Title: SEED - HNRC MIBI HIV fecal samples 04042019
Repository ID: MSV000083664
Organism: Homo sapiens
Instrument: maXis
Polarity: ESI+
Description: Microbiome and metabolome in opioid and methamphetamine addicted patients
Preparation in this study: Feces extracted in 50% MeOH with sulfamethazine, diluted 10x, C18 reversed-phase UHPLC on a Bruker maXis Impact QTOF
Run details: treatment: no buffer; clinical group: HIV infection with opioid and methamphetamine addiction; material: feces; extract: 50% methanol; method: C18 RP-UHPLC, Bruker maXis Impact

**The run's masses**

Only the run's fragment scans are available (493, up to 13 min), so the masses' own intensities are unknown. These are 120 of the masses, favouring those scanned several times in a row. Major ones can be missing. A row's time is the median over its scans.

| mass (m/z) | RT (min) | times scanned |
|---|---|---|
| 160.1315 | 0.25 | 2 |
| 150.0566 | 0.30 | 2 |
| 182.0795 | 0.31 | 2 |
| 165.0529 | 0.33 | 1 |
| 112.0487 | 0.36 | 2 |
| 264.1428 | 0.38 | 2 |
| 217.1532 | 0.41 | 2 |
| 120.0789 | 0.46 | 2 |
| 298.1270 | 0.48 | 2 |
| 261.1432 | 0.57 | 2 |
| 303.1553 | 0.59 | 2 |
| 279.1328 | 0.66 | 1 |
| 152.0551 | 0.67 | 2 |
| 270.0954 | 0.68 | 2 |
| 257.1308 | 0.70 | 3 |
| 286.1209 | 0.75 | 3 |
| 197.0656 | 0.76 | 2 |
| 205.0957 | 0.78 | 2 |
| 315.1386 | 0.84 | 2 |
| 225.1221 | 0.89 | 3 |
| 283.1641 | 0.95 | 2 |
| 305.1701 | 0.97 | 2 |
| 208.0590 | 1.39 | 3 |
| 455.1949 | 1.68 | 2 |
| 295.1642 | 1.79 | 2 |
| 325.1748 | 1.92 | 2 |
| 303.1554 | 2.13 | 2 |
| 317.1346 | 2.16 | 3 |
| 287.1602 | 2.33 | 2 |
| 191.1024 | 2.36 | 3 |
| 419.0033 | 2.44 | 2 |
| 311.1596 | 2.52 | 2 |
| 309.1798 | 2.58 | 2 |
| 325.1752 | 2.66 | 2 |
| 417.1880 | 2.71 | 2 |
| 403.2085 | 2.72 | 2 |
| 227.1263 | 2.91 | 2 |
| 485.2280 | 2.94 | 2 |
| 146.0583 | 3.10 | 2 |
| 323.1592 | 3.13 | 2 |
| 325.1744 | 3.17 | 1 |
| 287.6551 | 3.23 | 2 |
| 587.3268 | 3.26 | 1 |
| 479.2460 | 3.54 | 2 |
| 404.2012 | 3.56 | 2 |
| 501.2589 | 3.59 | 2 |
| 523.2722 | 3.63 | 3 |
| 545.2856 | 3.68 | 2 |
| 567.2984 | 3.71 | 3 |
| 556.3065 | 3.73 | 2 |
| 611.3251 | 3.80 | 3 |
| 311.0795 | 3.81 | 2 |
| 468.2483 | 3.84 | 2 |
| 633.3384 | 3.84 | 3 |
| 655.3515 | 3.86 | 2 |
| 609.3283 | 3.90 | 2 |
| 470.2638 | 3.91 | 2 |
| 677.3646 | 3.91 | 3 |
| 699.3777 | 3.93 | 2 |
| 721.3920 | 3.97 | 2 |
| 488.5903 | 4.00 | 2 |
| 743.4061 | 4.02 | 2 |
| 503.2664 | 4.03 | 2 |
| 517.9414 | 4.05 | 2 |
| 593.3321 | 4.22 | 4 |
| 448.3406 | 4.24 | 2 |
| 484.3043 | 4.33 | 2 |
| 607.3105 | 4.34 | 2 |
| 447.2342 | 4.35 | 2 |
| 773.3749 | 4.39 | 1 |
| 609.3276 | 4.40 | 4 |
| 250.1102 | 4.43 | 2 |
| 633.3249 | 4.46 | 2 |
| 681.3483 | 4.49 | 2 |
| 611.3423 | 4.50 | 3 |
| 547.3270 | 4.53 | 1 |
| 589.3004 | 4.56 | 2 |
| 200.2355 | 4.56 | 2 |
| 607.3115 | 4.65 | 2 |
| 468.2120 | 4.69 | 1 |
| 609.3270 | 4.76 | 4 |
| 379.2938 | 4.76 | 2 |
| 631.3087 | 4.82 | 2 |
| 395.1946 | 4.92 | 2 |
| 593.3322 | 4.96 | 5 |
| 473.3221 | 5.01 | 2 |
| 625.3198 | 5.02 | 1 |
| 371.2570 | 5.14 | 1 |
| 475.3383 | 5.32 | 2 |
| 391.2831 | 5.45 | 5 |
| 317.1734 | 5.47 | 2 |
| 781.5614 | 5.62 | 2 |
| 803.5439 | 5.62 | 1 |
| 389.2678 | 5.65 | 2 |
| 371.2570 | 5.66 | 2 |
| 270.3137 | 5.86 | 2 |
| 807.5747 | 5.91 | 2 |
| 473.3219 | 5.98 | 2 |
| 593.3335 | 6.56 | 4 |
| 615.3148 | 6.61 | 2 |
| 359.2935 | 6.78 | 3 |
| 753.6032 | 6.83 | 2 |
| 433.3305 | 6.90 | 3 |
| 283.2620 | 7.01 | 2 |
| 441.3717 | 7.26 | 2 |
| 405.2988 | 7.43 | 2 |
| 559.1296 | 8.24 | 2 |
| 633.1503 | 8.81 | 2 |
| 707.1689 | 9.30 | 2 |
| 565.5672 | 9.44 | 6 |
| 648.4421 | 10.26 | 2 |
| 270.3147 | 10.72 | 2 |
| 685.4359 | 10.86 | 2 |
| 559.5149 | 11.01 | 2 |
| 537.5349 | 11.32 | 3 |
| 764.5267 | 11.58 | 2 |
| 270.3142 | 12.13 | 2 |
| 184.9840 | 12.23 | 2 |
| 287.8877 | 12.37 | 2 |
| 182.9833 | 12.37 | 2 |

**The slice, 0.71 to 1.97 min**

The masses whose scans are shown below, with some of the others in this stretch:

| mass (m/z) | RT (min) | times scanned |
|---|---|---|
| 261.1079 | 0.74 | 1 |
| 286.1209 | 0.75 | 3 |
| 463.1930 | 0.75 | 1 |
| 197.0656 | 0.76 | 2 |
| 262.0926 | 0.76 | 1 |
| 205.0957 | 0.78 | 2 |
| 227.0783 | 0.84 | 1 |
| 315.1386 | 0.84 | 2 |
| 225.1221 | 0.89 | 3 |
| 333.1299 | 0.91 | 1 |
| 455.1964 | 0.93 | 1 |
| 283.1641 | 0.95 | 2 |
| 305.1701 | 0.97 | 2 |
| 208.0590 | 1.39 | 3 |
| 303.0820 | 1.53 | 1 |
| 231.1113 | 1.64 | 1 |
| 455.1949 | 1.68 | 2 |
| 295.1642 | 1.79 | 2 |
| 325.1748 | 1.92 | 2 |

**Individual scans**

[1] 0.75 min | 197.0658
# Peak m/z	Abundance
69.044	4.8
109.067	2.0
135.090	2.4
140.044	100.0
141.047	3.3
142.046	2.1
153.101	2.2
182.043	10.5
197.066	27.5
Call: Tentatively 1,7-dimethyluric acid, Cn1c(=O)[nH]c2[nH]c(=O)n(C)c2c1=O (C7H8N4O3, [M+H]+). Class: Imidazopyrimidines.
Possible structures for C7H8N4O3 [M+H]+ (probability): 1,7-dimethyluric acid, Cn1c(=O)[nH]c2[nH]c(=O)n(C)c2c1=O 0.59; 6,8-dihydroxy-3,7-dimethylpurin-2-one, Cn1c(=O)[nH]c(=O)c2c1[nH]c(=O)n2C 0.03; not listed 0.38
Annotated peaks: 69.044: C3H5N2+ (C4H4N2O3 lost); 140.044: C5H6N3O2+ (C2H3NO lost); 197.066: C7H9N4O3+ precursor

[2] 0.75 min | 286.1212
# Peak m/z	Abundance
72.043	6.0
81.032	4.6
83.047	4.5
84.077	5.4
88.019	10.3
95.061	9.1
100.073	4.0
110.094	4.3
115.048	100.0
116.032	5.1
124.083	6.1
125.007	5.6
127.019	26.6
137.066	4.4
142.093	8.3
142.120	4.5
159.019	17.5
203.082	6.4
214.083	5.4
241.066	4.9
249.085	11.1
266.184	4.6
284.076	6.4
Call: Ion formula probably C12H20N3O3S+.
Annotated peaks: 72.043: C3H6NO+; 81.032: C5H5O+; 83.047: C5H7O+; 88.019: C3H6NS+ (C9H14N2O3 lost); 95.061: C5H7N2+ (C7H13NO3S lost); 100.073: C5H10NO+ (C7H10N2O2S lost); 110.094: C7H12N+ (C5H8N2O3S lost); 115.048: C4H7N2O2+ (C8H13NOS lost); 116.032: C4H6NO3+ (C8H14N2S lost); 127.019: C6H7OS+ (C6H13N3O2 lost); 142.120: C8H16NO+ (C4H4N2O2S lost); 203.082: C8H15N2O2S+ (C4H5NO lost)

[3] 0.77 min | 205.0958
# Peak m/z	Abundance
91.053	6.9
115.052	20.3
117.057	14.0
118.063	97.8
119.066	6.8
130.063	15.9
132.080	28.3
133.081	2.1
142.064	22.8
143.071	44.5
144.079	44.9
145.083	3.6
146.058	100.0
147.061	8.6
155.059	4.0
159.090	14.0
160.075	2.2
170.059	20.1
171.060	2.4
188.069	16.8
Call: C11H12N2O2, seen as [M+H]+. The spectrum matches Tryptophan, NC(Cc1c[nH]c2ccccc12)C(=O)O (MSI level 2). Class: Indoles and derivatives.
Annotated peaks: 91.053: C7H7+ (C4H6N2O2 lost); 115.052: C9H7+ (C2H6N2O2 lost); 118.063: C8H8N+ (*c1c[nH]c2ccccc12); 130.063: C9H8N+ indolylmethyl (quinolinium); 132.080: C9H10N+ (*Cc1c[nH]c2ccccc12); 142.064: C10H8N+ (CH5NO2 lost); 144.079: C10H10N+ (CH3NO2 lost); 146.058: C9H8NO+ (C2H5NO lost); 159.090: C10H11N2+ tryptophan immonium; 170.059: C11H8NO+ (H2O + NH3 lost); 188.069: C11H10NO2+ (NH3 lost)

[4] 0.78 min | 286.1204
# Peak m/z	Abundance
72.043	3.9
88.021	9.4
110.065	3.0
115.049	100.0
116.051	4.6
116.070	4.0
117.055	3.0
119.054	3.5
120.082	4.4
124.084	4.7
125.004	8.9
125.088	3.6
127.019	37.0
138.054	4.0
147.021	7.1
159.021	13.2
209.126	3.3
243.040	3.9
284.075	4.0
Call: Ion formula probably C12H20N3O3S+.
Annotated peaks: 88.021: C3H6NS+ (C9H14N2O3 lost); 115.049: C4H7N2O2+ (C8H13NOS lost); 116.070: C5H10NO2+ (C7H10N2OS lost); 120.082: C5H14NS+ (C7H6N2O3 lost); 124.084: C6H10N3+ (C6H10O3S lost); 125.004: C6H5OS+ (C6H15N3O2 lost); 127.019: C6H7OS+ (C6H13N3O2 lost); 138.054: C7H8NO2+ (C5H12N2OS lost); 159.021: C5H7N2O2S+ (C7H13NO lost)

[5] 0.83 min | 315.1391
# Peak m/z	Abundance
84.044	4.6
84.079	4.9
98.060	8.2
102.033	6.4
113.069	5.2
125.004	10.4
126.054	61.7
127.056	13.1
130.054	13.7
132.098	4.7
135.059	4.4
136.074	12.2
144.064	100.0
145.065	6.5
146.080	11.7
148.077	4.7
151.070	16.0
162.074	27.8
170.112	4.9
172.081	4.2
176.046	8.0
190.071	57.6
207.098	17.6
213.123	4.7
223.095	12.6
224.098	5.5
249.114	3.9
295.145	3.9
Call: Low-mass fragments fit 146.080 C6H12NO3+, 102.033 C7H4N+. No confident formula. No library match.

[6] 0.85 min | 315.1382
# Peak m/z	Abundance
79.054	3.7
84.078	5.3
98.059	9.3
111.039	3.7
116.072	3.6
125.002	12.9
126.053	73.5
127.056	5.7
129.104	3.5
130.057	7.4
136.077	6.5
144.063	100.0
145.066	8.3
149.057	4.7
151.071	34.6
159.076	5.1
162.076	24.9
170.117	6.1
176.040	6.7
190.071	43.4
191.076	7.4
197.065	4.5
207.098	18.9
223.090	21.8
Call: Low-mass fragments fit 170.117 C9H16NO2+, 84.078 C5H10N+. No confident formula. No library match.

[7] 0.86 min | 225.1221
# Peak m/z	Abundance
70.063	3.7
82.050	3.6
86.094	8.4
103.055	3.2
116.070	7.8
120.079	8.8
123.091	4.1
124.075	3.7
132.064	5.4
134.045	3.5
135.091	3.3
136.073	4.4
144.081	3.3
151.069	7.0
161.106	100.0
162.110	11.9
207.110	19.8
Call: Likely formula C11H16N2O3 ([M+H]+, ion C11H17N2O3+).
Annotated peaks: 86.094: C5H12N+ (C6H5NO3 lost); 116.070: C5H10NO2+ (C6H7NO lost); 120.079: C8H10N+ (C3H7NO3 lost); 123.091: C7H11N2+ (C4H6O3 lost); 132.064: C5H10NO3+ (C6H7N lost); 136.073: C8H10NO+ (C3H7NO2 lost); 161.106: C10H13N2+ (CH2O2 + H2O lost); 207.110: C11H15N2O2+ (H2O lost)

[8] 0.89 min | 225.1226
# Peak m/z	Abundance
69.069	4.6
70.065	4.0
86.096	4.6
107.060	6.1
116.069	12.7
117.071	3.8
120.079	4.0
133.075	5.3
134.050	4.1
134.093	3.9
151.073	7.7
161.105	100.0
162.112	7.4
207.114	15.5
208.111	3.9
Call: Likely formula C11H16N2O3 ([M+H]+, ion C11H17N2O3+).
Annotated peaks: 69.069: C5H9+ (C6H8N2O3 lost); 70.065: C4H8N+ (C7H9NO3 lost); 86.096: C5H12N+ (C6H5NO3 lost); 107.060: C6H7N2+ (C5H10O3 lost); 116.069: C5H10NO2+ (C6H7NO lost); 120.079: C8H10N+ (C3H7NO3 lost); 133.075: C8H9N2+ (C3H8O3 lost); 151.073: C9H11O2+ (C2H6N2O lost); 161.105: C10H13N2+ (CH2O2 + H2O lost)

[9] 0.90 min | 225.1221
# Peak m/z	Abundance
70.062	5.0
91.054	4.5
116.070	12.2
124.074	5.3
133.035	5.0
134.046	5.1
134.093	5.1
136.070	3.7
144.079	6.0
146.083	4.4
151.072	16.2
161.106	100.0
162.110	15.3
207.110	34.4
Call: Likely formula C11H16N2O3 ([M+H]+, ion C11H17N2O3+).
Annotated peaks: 91.054: C7H7+ (C4H10N2O3 lost); 116.070: C5H10NO2+ (C6H7NO lost); 124.074: C7H10NO+ (C4H7NO2 lost); 144.079: C10H10N+; 151.072: C9H11O2+ (C2H6N2O lost); 161.106: C10H13N2+ (CH2O2 + H2O lost); 207.110: C11H15N2O2+ (H2O lost)

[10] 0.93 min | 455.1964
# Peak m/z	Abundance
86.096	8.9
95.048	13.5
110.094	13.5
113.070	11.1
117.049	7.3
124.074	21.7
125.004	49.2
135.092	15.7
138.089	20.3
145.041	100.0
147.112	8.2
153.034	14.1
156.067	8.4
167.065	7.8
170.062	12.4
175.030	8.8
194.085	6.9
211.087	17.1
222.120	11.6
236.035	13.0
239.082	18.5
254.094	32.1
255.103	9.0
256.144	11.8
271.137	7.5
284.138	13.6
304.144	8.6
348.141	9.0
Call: Ion formula probably C20H31N4O6S+.
Annotated peaks: 86.096: C5H12N+; 95.048: C6H7O+; 110.094: C7H12N+; 113.070: C5H9N2O+; 124.074: C7H10NO+; 125.004: C6H5OS+; 138.089: C8H12NO+; 145.041: C5H9N2OS+; 147.112: C6H15N2O2+; 167.065: C4H11N2O5+; 170.062: C8H12NOS+; 175.030: C9H7N2S+; 211.087: C10H15N2OS+; 222.120: C11H16N3O2+; 254.094: C11H16N3O2S+; 255.103: C13H19O3S+

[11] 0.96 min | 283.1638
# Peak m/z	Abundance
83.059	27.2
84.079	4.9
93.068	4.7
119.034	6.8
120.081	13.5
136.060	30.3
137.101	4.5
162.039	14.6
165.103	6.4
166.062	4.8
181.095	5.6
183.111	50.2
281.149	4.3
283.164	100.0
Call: Ranked ion formulas (unconfirmed): C14H23N2O4+, score 0.59. Top candidate: [M+H]+ of C14H22N2O4. Under C14H23N2O4+: fragments: 183.111 C9H15N2O2+, 181.095 C9H13N2O2+, 136.060 C4H10NO4+, 120.081 C8H10N+, 119.034 C4H7O4+, 93.068 C7H9+, 84.079 C5H10N+, 83.059 C4H7N2+. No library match.

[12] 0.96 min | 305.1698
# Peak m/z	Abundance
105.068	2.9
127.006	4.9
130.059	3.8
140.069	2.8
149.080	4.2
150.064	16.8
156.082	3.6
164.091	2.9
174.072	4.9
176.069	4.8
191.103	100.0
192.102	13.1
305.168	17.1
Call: Ion formula probably C14H21N6O2+.
Possible structures for C14H20N6O2 [M+H]+ (probability): Nc1nc(NC2CC2)c2ncn(C3CC(O)C(CO)C3)c2n1 0.10; Nc1nc(NC2CC2)c2ncn(C3CC(CO)CC3O)c2n1 0.04; not listed 0.86
Annotated peaks: 149.080: C7H9N4+ (C7H12N2O2 lost); 150.064: C7H8N3O+ (C7H13N3O lost); 176.069: C10H10NO2+ (C4H11N5 lost); 192.102: C11H14NO2+ (C3H7N5 lost); 305.168: C14H21N6O2+ precursor

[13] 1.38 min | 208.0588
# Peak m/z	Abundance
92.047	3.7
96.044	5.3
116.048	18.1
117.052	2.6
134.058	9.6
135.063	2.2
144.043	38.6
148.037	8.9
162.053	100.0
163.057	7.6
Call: Likely formula C10H9NO4 ([M+H]+, ion C10H10NO4+). Class: Indoles and derivatives.
Possible structures for C10H9NO4 [M+H]+ (probability): 2-(7-hydroxy-2-oxo-1,3-dihydroindol-3-yl)acetic acid, O=C(O)CC1C(=O)Nc2c(O)cccc21 0.14; 2-(6-hydroxy-2-oxo-1,3-dihydroindol-3-yl)acetic acid, O=C(O)CC1C(=O)Nc2cc(O)ccc21 0.05; 2-(5-hydroxy-2-oxo-1,3-dihydroindol-3-yl)acetic acid, O=C(O)CC1C(=O)Nc2ccc(O)cc21 (in silico) 0.03; not listed 0.78
Annotated peaks: 96.044: C5H6NO+ (C5H4O3 lost); 116.048: C8H6N+ (C2H4O4 lost); 134.058: C8H8NO+ (C2H2O3 lost); 144.043: C9H6NO+ (CH2O2 + H2O lost); 148.037: C8H6NO2+ (C2H4O2 lost); 162.053: C9H8NO2+ (CH2O2 lost)

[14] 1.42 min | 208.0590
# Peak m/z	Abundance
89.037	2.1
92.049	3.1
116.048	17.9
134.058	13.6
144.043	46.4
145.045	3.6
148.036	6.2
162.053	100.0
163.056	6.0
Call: Likely formula C10H9NO4 ([M+H]+, ion C10H10NO4+). Class: Indoles and derivatives.
Possible structures for C10H9NO4 [M+H]+ (probability): 2-(7-hydroxy-2-oxo-1,3-dihydroindol-3-yl)acetic acid, O=C(O)CC1C(=O)Nc2c(O)cccc21 0.14; 2-(6-hydroxy-2-oxo-1,3-dihydroindol-3-yl)acetic acid, O=C(O)CC1C(=O)Nc2cc(O)ccc21 0.05; 2-(5-hydroxy-2-oxo-1,3-dihydroindol-3-yl)acetic acid, O=C(O)CC1C(=O)Nc2ccc(O)cc21 (in silico) 0.03; not listed 0.78
Annotated peaks: 116.048: C8H6N+ (C2H4O4 lost); 134.058: C8H8NO+ (C2H2O3 lost); 144.043: C9H6NO+ (CH2O2 + H2O lost); 148.036: C8H6NO2+ (C2H4O2 lost); 162.053: C9H8NO2+ (CH2O2 lost)

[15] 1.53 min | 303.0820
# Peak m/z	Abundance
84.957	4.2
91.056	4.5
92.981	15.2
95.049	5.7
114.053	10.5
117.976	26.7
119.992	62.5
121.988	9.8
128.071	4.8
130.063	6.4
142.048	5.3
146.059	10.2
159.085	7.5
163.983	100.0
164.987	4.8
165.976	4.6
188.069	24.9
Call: Ion formula probably C12H19N2O3S2+.
Annotated peaks: 91.056: C4H11S+; 92.981: C2H5S2+; 95.049: C6H7O+; 114.053: C5H8NO2+ (C7H11NOS2 lost); 117.976: C3H4NS2+ (C9H15NO3 lost); 119.992: C3H6NS2+ (C9H13NO3 lost); 121.988: C2H4NO3S+ (C10H15NS lost); 130.063: C9H8N+; 142.048: C6H8NO3+ (C6H11NS2 lost); 146.059: C9H8NO+; 163.983: C4H6NO2S2+ (C8H13NO lost); 165.976: C7H4NS2+; 188.069: C11H10NO2+

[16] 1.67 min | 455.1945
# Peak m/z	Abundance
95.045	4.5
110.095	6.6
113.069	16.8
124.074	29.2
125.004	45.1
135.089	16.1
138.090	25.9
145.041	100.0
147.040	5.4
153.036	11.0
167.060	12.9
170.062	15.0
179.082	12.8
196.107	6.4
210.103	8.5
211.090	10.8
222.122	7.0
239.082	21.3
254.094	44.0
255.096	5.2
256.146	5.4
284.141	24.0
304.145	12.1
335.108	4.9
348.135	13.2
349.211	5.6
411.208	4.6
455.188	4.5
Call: Ion formula probably C20H31N4O6S+.
Annotated peaks: 110.095: C7H12N+; 113.069: C5H9N2O+; 124.074: C7H10NO+; 125.004: C6H5OS+; 135.089: C8H11N2+; 138.090: C8H12NO+; 145.041: C5H9N2OS+; 147.040: C4H7N2O4+; 170.062: C8H12NOS+; 222.122: C11H16N3O2+; 254.094: C11H16N3O2S+; 348.135: C17H22N3O3S+ (C3H9NO3 lost); 349.211: C19H29N2O4+ (CH2N2O2S lost); 455.188: C20H31N4O6S+ precursor

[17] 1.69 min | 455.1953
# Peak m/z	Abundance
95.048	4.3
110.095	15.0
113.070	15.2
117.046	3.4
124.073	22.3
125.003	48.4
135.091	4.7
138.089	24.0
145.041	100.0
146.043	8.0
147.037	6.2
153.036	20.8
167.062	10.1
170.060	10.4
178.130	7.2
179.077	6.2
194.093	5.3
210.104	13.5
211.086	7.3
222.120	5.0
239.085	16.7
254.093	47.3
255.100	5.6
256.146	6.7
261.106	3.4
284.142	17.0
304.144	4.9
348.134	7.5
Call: Ion formula probably C20H31N4O6S+.
Annotated peaks: 95.048: C6H7O+; 110.095: C7H12N+; 113.070: C5H9N2O+; 124.073: C7H10NO+; 135.091: C8H11N2+; 145.041: C5H9N2OS+; 147.037: C4H7N2O4+; 153.036: C8H9OS+; 167.062: C8H11N2S+; 210.104: C10H16N3S+; 222.120: C11H16N3O2+; 254.093: C11H16N3O2S+; 348.134: C17H22N3O3S+ (C3H9NO3 lost)

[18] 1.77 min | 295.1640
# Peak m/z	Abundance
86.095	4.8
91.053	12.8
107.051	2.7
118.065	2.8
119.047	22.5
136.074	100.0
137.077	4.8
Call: [M+H]+ of C15H22N2O4: H-Tyr-Leu-OH, CC(C)CC(NC(=O)C(N)Cc1ccc(O)cc1)C(=O)O, or an isomer much like it. Class: Carboxylic acids and derivatives.
Possible structures for C15H22N2O4 [M+H]+ (probability): H-Tyr-Leu-OH, CC(C)CC(NC(=O)C(N)Cc1ccc(O)cc1)C(=O)O 0.41; H-Tyr-Ile-OH, CCC(C)C(NC(=O)C(N)Cc1ccc(O)cc1)C(=O)O 0.09; not listed 0.50
Annotated peaks: 86.095: C5H12N+; 91.053: C7H7+; 119.047: C8H7O+ (C7H16N2O3 lost); 136.074: C8H10NO+ (C7H13NO3 lost)

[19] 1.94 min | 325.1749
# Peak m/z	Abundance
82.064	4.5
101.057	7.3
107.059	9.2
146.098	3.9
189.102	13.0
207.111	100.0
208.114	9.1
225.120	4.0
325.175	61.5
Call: Ion formula probably C16H25N2O5+. This scan alone may not settle the call.
Annotated peaks: 82.064: C5H8N+; 107.059: C6H7N2+; 189.102: C11H13N2O+ (C5H12O4 lost); 207.111: C11H15N2O2+ (C5H10O3 lost); 325.175: C16H25N2O5+ precursor

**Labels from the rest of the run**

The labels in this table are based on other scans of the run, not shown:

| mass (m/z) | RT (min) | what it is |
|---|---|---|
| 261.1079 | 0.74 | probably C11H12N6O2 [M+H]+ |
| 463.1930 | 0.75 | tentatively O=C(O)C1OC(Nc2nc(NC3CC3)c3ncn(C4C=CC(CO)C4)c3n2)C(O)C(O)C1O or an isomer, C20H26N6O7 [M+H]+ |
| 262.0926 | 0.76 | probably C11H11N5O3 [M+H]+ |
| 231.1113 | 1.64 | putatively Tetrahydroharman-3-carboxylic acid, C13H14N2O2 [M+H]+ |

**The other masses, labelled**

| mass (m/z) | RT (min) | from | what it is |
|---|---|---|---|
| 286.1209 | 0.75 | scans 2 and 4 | tentatively C12H20N3O3S+ |
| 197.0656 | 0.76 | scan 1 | tentatively 1,7-dimethyluric acid, C7H8N4O3 [M+H]+ |
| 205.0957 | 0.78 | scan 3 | putatively Tryptophan, C11H12N2O2 [M+H]+ |
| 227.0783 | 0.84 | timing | probably [M+Na]+ of the molecule that gives 205.0957 (putatively Tryptophan) |
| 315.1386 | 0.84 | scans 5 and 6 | unlabelled |
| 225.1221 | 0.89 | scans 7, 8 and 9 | probably C11H16N2O3 [M+H]+ |
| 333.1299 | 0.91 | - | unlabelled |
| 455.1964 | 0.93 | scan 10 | tentatively C20H31N4O6S+ |
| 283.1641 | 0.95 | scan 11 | unlabelled |
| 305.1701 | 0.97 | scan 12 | tentatively C14H21N6O2+ |
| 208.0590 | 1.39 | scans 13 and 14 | probably C10H9NO4 [M+H]+ |
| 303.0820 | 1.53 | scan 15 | tentatively C12H19N2O3S2+ |
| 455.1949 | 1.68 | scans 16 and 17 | tentatively C20H31N4O6S+ |
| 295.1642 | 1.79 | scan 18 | H-Tyr-Leu-OH or an isomer, C15H22N2O4 [M+H]+ |
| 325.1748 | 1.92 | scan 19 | tentatively C16H25N2O5+ |

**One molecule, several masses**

- At 0.78 min, 2 masses probably come from one molecule, putatively Tryptophan (C11H12N2O2): 205.0957 [M+H]+ and 227.0783 [M+Na]+.